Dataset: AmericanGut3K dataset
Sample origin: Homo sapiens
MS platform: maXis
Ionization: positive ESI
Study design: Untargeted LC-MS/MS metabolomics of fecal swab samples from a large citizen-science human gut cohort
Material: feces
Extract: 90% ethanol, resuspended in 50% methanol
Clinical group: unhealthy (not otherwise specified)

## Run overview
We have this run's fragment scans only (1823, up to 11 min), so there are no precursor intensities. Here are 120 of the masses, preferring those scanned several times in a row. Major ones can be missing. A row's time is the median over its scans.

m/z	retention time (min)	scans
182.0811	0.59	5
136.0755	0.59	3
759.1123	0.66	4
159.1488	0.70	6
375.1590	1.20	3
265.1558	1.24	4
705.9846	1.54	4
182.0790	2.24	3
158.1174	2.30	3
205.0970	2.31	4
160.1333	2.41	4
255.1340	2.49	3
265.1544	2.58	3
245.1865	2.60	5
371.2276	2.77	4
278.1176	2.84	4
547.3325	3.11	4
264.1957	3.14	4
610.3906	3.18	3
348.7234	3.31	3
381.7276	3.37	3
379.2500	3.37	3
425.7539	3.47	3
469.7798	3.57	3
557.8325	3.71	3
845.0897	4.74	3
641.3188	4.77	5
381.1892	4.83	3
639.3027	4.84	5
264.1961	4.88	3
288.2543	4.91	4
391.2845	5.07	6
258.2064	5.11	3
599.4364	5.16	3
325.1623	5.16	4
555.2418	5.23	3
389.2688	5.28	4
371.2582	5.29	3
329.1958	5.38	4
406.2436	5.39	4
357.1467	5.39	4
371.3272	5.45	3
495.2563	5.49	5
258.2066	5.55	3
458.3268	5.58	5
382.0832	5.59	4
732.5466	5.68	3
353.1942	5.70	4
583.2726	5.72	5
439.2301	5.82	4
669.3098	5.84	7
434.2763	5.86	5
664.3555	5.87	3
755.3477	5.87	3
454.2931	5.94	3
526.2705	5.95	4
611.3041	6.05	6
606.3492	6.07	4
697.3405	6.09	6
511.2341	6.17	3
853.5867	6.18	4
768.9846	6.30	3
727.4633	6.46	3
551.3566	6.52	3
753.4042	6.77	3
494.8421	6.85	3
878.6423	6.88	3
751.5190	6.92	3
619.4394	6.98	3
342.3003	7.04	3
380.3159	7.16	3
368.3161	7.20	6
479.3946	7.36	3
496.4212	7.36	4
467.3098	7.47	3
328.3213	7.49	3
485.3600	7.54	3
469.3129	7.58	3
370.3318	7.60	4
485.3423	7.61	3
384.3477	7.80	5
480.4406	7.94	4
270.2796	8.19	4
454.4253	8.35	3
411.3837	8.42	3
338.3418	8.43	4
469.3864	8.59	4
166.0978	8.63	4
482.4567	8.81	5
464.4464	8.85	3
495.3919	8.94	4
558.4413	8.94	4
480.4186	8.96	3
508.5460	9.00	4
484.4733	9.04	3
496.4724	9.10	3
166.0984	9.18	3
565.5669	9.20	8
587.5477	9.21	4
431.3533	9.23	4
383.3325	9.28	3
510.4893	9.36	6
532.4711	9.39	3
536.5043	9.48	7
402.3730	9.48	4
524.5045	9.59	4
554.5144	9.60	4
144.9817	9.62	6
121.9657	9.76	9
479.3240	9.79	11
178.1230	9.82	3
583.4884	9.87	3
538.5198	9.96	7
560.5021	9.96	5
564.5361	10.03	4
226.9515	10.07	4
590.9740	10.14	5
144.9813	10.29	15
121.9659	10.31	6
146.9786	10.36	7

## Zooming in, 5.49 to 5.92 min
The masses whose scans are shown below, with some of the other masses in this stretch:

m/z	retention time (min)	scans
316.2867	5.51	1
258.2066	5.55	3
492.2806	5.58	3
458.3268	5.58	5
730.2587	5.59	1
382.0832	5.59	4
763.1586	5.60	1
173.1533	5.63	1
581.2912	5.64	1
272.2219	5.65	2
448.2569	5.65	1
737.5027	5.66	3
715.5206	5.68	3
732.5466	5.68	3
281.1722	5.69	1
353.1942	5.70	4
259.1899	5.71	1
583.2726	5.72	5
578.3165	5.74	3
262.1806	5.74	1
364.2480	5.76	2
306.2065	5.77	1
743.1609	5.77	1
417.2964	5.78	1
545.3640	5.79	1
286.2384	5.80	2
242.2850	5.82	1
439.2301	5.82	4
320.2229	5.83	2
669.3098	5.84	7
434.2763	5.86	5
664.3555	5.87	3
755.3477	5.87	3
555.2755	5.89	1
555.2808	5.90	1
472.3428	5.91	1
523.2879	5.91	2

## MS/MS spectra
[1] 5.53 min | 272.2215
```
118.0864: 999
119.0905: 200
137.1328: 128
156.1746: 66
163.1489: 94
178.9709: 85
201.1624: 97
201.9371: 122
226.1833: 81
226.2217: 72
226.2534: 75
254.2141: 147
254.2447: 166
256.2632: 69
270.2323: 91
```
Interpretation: C15H30NO3+; most likely C15H29NO3 as [M+H]+. No structure assigned.
Peak assignments: 118.0864: C5H12NO2+; 137.1328: C10H17+; 156.1746: C10H22N+; 201.1624: C15H21+

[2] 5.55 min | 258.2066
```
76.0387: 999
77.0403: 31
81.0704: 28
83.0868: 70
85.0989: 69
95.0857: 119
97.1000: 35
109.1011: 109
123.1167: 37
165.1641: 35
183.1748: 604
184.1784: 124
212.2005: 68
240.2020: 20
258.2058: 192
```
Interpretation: Tentative: N-Lauroylglycine (C14H27NO3, [M+H]+), CCCCCCCCCCCC(=O)NCC(=O)O, or a close isomer. The spectrum does not place double bonds or branches.
Peak assignments: 76.0387: C2H6NO2+; 81.0704: C6H9+; 95.0857: C7H11+; 109.1011: C8H13+; 123.1167: C9H15+; 183.1748: C12H23O+ loss of C2H5NO2; 258.2058: precursor

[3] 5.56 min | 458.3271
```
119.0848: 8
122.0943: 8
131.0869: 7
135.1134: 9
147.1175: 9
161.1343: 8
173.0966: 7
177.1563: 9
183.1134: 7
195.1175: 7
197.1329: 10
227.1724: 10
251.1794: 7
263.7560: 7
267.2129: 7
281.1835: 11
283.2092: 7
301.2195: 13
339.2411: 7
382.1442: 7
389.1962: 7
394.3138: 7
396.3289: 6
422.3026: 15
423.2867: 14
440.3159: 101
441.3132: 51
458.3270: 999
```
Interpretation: The ion is C28H44NO4+.
Peak assignments: 119.0848: C9H11+; 147.1175: C11H15+; 173.0966: C12H13O+; 195.1175: C15H15+; 197.1329: C15H17+; 251.1794: C19H23+; 422.3026: C28H40NO2+ loss of 2 H2O; 423.2867: C28H39O3+ loss of H2O + NH3; 440.3159: C28H42NO3+ loss of H2O; 458.3270: precursor

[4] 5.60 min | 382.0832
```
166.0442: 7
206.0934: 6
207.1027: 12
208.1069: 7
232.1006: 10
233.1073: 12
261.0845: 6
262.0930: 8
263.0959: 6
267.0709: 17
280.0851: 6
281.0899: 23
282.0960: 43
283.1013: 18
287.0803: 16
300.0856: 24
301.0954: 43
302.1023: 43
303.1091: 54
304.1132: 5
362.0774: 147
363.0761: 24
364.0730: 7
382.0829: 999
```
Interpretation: C17H14F3N3O2S, seen as [M+H]+. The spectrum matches celecoxib, Cc1ccc(-c2cc(C(F)(F)F)nn2-c2ccc(S(N)(=O)=O)cc2)cc1 (MSI level 2).
Peak assignments: 208.1069: C10H14N3O2+; 300.0856: C17H15FNOS+ loss of F2N2O; 301.0954: C17H12F3N2+ from *c1ccc(-n2nc(C(F)(F)F)cc2-c2ccc(C)cc2)cc1; 302.1023: C17H13F3N2+•; 303.1091: C17H14F3N2+ from *c1ccc(-n2nc(C(F)(F)F)cc2-c2ccc(C)cc2)cc1; 362.0774: C17H14F2N3O2S+ loss of HF; 364.0730: C17H13F3N3OS+ loss of H2O; 382.0829: precursor

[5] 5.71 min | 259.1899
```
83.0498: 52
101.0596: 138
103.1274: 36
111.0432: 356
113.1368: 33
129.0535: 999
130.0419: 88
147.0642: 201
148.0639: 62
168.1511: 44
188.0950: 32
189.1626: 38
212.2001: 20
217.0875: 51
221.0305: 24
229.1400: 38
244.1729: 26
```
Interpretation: Tentatively dibutyladipate, CCCCOC(=O)CCCCC(=O)OCCCC (C14H26O4, [M+H]+). This scan alone may not settle the call.
Possible structures for C14H26O4 [M+H]+ (probability): 0.56 dibutyladipate, CCCCOC(=O)CCCCC(=O)OCCCC; 0.05 Diisobutyl adipate, CC(C)COC(=O)CCCCC(=O)OCC(C)C; 0.39 other
Peak assignments: 83.0498: C5H7O+; 101.0596: C5H9O2+; 111.0432: C6H7O2+; 129.0535: C6H9O3+; 147.0642: C6H11O4+

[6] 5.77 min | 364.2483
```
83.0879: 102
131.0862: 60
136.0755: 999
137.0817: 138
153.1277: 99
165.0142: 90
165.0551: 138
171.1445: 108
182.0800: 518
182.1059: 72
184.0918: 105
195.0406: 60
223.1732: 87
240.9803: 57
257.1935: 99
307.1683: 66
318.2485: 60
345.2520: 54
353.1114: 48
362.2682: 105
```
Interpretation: Likely N-Dodecanoyl-Tyrosine, CCCCCCCCCCCC(=O)NC(Cc1ccc(O)cc1)C(=O)O or a close isomer (C21H33NO4, [M+H]+). Likely class: Carboxylic acids and derivatives.
Possible structures for C21H33NO4 [M+H]+ (probability): 0.32 N-Dodecanoyl-Tyrosine, CCCCCCCCCCCC(=O)NC(Cc1ccc(O)cc1)C(=O)O; 0.68 other
Peak assignments: 131.0862: C10H11+; 136.0755: C8H10NO+; 153.1277: C10H17O+; 165.0551: C9H9O3+; 182.0800: C9H12NO3+

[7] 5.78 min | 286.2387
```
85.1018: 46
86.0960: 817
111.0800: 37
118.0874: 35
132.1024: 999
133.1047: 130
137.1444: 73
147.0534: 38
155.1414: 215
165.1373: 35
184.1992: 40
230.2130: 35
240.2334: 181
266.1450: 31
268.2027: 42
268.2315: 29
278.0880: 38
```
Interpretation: C16H32NO3+; most likely C16H31NO3 as [M+H]+. No structure assigned. This scan alone may not settle the call.
Peak assignments: 85.1018: C6H13+; 86.0960: C5H12N+; 132.1024: C6H14NO2+

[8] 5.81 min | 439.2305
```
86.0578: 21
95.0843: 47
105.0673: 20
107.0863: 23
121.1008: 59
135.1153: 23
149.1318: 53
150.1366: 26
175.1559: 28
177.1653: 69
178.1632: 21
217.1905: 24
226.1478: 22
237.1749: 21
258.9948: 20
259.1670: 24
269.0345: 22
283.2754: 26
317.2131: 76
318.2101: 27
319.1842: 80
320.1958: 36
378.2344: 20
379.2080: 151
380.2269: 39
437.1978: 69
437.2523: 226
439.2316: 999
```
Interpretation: Best ion formula, uncertain: C21H36NaO8+.

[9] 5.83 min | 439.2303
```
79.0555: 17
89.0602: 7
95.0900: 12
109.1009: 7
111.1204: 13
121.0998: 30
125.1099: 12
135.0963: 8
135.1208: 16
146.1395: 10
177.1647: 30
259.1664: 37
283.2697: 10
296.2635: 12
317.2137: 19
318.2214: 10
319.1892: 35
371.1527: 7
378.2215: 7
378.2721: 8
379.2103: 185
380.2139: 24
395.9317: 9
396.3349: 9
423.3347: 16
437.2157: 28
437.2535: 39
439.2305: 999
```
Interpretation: Best ion formula, uncertain: C21H36NaO8+. This scan alone may not settle the call.
Peak assignments: 89.0602: C4H9O2+; 109.1009: C8H13+; 259.1664: C15H24NaO2+; 439.2305: precursor

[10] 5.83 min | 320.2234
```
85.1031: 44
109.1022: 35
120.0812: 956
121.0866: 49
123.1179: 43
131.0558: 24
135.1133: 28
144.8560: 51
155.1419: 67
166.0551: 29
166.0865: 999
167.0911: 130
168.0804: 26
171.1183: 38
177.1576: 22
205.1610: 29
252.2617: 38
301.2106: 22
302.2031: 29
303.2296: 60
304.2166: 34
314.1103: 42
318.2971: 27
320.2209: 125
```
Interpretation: Best ion formula, uncertain: C19H30NO3+. This scan alone may not settle the call.
Possible structures for C19H29NO3 [M+H]+ (probability): 0.10 Phe-C10:0, CCCCCCCCCC(=O)NC(Cc1ccccc1)C(=O)O; 0.90 other
Peak assignments: 120.0812: C8H10N+; 155.1419: C10H19O+; 166.0865: C9H12NO2+; 320.2209: precursor

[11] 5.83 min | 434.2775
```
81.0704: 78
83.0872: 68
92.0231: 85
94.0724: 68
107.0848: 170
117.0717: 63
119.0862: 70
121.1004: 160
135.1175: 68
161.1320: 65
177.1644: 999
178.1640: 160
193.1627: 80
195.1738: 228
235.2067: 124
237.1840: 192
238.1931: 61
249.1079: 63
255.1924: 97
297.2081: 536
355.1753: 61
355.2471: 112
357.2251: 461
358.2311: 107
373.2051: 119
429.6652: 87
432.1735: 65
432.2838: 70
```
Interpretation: The ion is C21H40NO8+. Likely class: Carboxylic acids and derivatives.
Peak assignments: 81.0704: C6H9+; 107.0848: C8H11+; 119.0862: C9H11+; 121.1004: C9H13+; 135.1175: C10H15+; 161.1320: C12H17+; 177.1644: C13H21+; 195.1738: C13H23O+; 237.1840: C15H25O2+; 297.2081: C20H27NO+•; 355.2471: C20H35O5+ loss of CH5NO3; 357.2251: C19H33O6+ loss of C2H7NO2

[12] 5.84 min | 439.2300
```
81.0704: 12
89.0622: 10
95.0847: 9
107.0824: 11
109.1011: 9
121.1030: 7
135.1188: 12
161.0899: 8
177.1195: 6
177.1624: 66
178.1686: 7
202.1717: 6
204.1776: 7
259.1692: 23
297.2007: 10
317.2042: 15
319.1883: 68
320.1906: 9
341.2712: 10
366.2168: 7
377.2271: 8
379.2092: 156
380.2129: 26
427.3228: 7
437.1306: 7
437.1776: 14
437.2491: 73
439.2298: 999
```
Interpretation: Best ion formula, uncertain: C21H36NaO8+. This scan alone may not settle the call.
Peak assignments: 81.0704: C6H9+; 95.0847: C7H11+; 109.1011: C8H13+; 377.2271: C20H34NaO5+ loss of CH2O3; 379.2092: C19H32NaO6+ loss of C2H4O2; 439.2298: precursor

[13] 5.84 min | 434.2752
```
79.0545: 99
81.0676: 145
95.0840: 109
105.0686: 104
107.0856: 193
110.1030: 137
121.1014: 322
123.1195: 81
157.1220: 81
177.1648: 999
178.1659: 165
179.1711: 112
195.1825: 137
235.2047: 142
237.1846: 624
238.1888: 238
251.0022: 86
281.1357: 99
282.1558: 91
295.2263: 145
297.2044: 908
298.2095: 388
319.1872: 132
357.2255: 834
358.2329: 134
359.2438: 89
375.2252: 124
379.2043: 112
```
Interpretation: C21H40NO8+; most likely C21H36O8 as [M+NH4]+. No structure assigned.
Possible structures for C21H36O8 [M+NH4]+ (probability): 0.07 [7-acetyloxy-4,4-bis(3-acetyloxypropyl)heptyl] acetate, CC(=O)OCCCC(CCCOC(C)=O)(CCCOC(C)=O)CCCOC(C)=O; 0.05 [(2S,3S,4R)-2,3,4-triacetyloxytridecyl] acetate, CCCCCCCCCC(OC(C)=O)C(OC(C)=O)C(COC(C)=O)OC(C)=O; 0.88 other
Peak assignments: 79.0545: C6H7+; 107.0856: C8H11+; 121.1014: C9H13+; 157.1220: C9H17O2+; 235.2047: C16H27O+; 237.1846: C15H25O2+; 295.2263: C18H31O3+; 297.2044: C17H29O4+; 357.2255: C19H33O6+ loss of C2H7NO2; 359.2438: C19H35O6+ loss of C2H5NO2

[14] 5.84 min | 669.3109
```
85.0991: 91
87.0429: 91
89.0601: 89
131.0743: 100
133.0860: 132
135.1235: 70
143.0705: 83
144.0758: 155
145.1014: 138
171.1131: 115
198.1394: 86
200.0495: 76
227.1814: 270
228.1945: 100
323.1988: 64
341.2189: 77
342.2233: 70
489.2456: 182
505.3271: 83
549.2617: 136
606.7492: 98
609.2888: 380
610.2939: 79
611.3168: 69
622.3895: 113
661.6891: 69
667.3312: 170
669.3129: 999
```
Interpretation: Neutral losses: C2H4O2 to 609.2888, C6H12O6 to 489.2456. Small ions: 145.1014 C11H13+, 144.0758 C5H10N3O2+, 143.0705 C7H11O3+, 89.0601 C4H9O2+. Possible markers: 89.0601 (polyethylene glycol unit). No formula scored well. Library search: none.

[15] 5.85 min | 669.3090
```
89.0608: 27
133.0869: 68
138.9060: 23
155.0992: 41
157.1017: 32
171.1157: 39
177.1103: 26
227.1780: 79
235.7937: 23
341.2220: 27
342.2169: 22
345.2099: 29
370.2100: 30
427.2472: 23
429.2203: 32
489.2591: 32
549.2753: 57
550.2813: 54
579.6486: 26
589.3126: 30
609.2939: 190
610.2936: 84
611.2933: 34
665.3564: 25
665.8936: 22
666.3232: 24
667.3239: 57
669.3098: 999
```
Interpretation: Best ion formula, uncertain: C31H50NaO14+. This scan alone may not settle the call.

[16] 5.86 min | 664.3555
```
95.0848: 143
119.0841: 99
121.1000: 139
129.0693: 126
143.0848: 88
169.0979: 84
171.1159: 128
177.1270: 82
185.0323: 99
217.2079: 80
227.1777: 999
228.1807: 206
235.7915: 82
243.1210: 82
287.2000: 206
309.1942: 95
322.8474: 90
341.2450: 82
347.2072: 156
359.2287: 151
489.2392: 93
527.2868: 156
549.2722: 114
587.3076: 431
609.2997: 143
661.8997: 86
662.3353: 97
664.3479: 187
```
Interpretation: Best ion formula, uncertain: C31H54NO14+. Another ion of the same compound would help confirm this.
Peak assignments: 95.0848: C7H11+; 121.1000: C9H13+; 129.0693: C10H9+; 143.0848: C11H11+; 171.1159: C13H15+; 177.1270: C12H17O+; 243.1210: C12H19O5+; 287.2000: C19H27O2+; 341.2450: C23H33O2+; 347.2072: C17H31O7+; 587.3076: C29H47O12+ loss of C2H7NO2; 609.2997: C27H47NO14+•; 664.3479: precursor

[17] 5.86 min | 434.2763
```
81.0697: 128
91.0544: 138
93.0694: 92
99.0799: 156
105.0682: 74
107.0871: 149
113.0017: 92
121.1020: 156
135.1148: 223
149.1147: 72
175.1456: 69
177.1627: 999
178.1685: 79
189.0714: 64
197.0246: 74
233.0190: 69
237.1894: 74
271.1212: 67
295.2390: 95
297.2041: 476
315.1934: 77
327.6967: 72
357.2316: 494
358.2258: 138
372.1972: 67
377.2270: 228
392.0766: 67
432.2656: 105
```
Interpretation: The ion is C21H40NO8+. This scan alone may not settle the call.
Peak assignments: 81.0697: C6H9+; 91.0544: C7H7+; 93.0694: C7H9+; 99.0799: C6H11O+; 177.1627: C13H21+; 297.2041: C17H29O4+; 315.1934: C20H27O3+

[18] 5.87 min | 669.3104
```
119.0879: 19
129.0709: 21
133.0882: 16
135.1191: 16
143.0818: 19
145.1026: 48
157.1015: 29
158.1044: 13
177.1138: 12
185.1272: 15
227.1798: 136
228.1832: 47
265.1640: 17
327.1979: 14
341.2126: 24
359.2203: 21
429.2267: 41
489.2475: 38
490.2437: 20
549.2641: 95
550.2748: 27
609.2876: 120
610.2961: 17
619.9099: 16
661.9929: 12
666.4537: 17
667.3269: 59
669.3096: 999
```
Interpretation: Best ion formula, uncertain: C31H50NaO14+.
Peak assignments: 157.1015: C12H13+; 227.1798: C17H23+; 265.1640: C12H25O6+; 489.2475: C25H38NaO8+; 549.2641: C27H42NaO10+; 609.2876: C29H46NaO12+ loss of C2H4O2; 669.3096: precursor

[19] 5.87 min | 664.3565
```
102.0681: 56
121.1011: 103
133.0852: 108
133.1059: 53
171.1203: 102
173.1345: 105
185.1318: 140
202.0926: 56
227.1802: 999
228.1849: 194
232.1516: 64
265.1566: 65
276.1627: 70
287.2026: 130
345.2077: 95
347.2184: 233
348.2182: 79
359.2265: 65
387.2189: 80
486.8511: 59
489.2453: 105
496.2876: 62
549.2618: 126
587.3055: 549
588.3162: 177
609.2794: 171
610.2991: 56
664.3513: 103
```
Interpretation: Best ion formula, uncertain: C31H54NO14+. Another ion of the same compound would help confirm this.
Peak assignments: 121.1011: C9H13+; 185.1318: C14H17+; 227.1802: C17H23+; 348.2182: C20H30NO4+; 496.2876: C26H42NO8+; 587.3055: C29H47O12+ loss of C2H7NO2; 588.3162: C29H48O12+•; 664.3513: precursor

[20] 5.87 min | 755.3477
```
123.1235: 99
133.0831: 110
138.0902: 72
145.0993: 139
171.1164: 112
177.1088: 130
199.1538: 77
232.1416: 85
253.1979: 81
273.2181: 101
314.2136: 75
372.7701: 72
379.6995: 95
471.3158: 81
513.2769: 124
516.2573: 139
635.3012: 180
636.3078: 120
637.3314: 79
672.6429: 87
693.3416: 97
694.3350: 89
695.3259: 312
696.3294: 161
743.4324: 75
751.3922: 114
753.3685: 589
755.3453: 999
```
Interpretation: Best ion formula, uncertain: C35H56NaO16+. Another ion of the same compound would help confirm this.

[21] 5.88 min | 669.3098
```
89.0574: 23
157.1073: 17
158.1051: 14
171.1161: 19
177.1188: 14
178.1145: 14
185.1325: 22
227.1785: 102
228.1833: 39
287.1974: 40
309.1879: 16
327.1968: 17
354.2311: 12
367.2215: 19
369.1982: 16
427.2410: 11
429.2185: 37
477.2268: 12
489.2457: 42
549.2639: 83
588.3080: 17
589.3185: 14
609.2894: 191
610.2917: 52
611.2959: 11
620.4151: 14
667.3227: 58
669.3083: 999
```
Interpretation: Best ion formula, uncertain: C31H50NaO14+.
Peak assignments: 171.1161: C13H15+; 185.1325: C14H17+; 227.1785: C17H23+; 287.1974: C17H28NaO2+; 489.2457: C25H38NaO8+; 549.2639: C27H42NaO10+; 669.3083: precursor

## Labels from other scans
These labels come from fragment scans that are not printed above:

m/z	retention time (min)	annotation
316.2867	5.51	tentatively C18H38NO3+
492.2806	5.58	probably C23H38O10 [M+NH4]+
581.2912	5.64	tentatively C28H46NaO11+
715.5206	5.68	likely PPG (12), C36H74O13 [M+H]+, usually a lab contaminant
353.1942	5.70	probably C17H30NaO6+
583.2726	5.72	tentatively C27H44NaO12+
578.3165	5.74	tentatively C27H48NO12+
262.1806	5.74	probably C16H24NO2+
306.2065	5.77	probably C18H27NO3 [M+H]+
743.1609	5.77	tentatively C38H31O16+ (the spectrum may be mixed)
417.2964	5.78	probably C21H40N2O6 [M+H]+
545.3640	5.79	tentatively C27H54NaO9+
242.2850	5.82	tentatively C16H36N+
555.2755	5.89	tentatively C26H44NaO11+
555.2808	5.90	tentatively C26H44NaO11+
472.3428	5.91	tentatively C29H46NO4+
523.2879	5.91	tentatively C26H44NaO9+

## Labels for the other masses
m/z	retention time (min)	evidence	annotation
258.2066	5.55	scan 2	tentatively N-Lauroylglycine or an isomer, C14H27NO3 [M+H]+
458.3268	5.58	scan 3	C28H44NO4+
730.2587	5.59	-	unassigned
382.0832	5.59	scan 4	putatively celecoxib, C17H14F3N3O2S [M+H]+
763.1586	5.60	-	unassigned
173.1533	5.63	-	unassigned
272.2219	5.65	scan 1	probably C15H29NO3 [M+H]+
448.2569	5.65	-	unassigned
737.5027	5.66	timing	probably [M+Na]+ of the molecule that gives 715.5206 (likely PPG (12)), usually a lab contaminant
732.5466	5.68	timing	probably [M+NH4]+ of the molecule that gives 715.5206 (likely PPG (12)), usually a lab contaminant
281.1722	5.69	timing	probably [M+Na]+ of the molecule that gives 259.1899 (tentatively dibutyladipate), usually a lab contaminant
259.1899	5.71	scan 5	tentatively dibutyladipate, C14H26O4 [M+H]+, usually a lab contaminant
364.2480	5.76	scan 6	likely N-Dodecanoyl-Tyrosine or an isomer, C21H33NO4 [M+H]+
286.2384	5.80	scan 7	probably C16H31NO3 [M+H]+
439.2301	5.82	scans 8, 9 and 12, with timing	probably [M+Na]+ of the molecule that gives 434.2763 (C21H36O8)
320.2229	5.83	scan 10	tentatively C19H30NO3+
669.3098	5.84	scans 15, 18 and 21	tentatively C31H50NaO14+
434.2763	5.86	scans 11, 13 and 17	probably C21H36O8 [M+NH4]+
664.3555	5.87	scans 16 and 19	tentatively C31H54NO14+
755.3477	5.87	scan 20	tentatively C35H56NaO16+

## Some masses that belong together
- At 5.68 min, 3 masses probably come from one molecule, likely PPG (12) (C36H74O13), usually a lab contaminant: 715.5206 [M+H]+, 737.5027 [M+Na]+ and 732.5466 [M+NH4]+.
- At 5.71 min, 2 masses probably come from one molecule, tentatively dibutyladipate (C14H26O4), usually a lab contaminant: 259.1899 [M+H]+ and 281.1722 [M+Na]+.
- At 5.86 min, 2 masses probably come from one molecule, C21H36O8: 434.2763 [M+NH4]+ and 439.2301 [M+Na]+.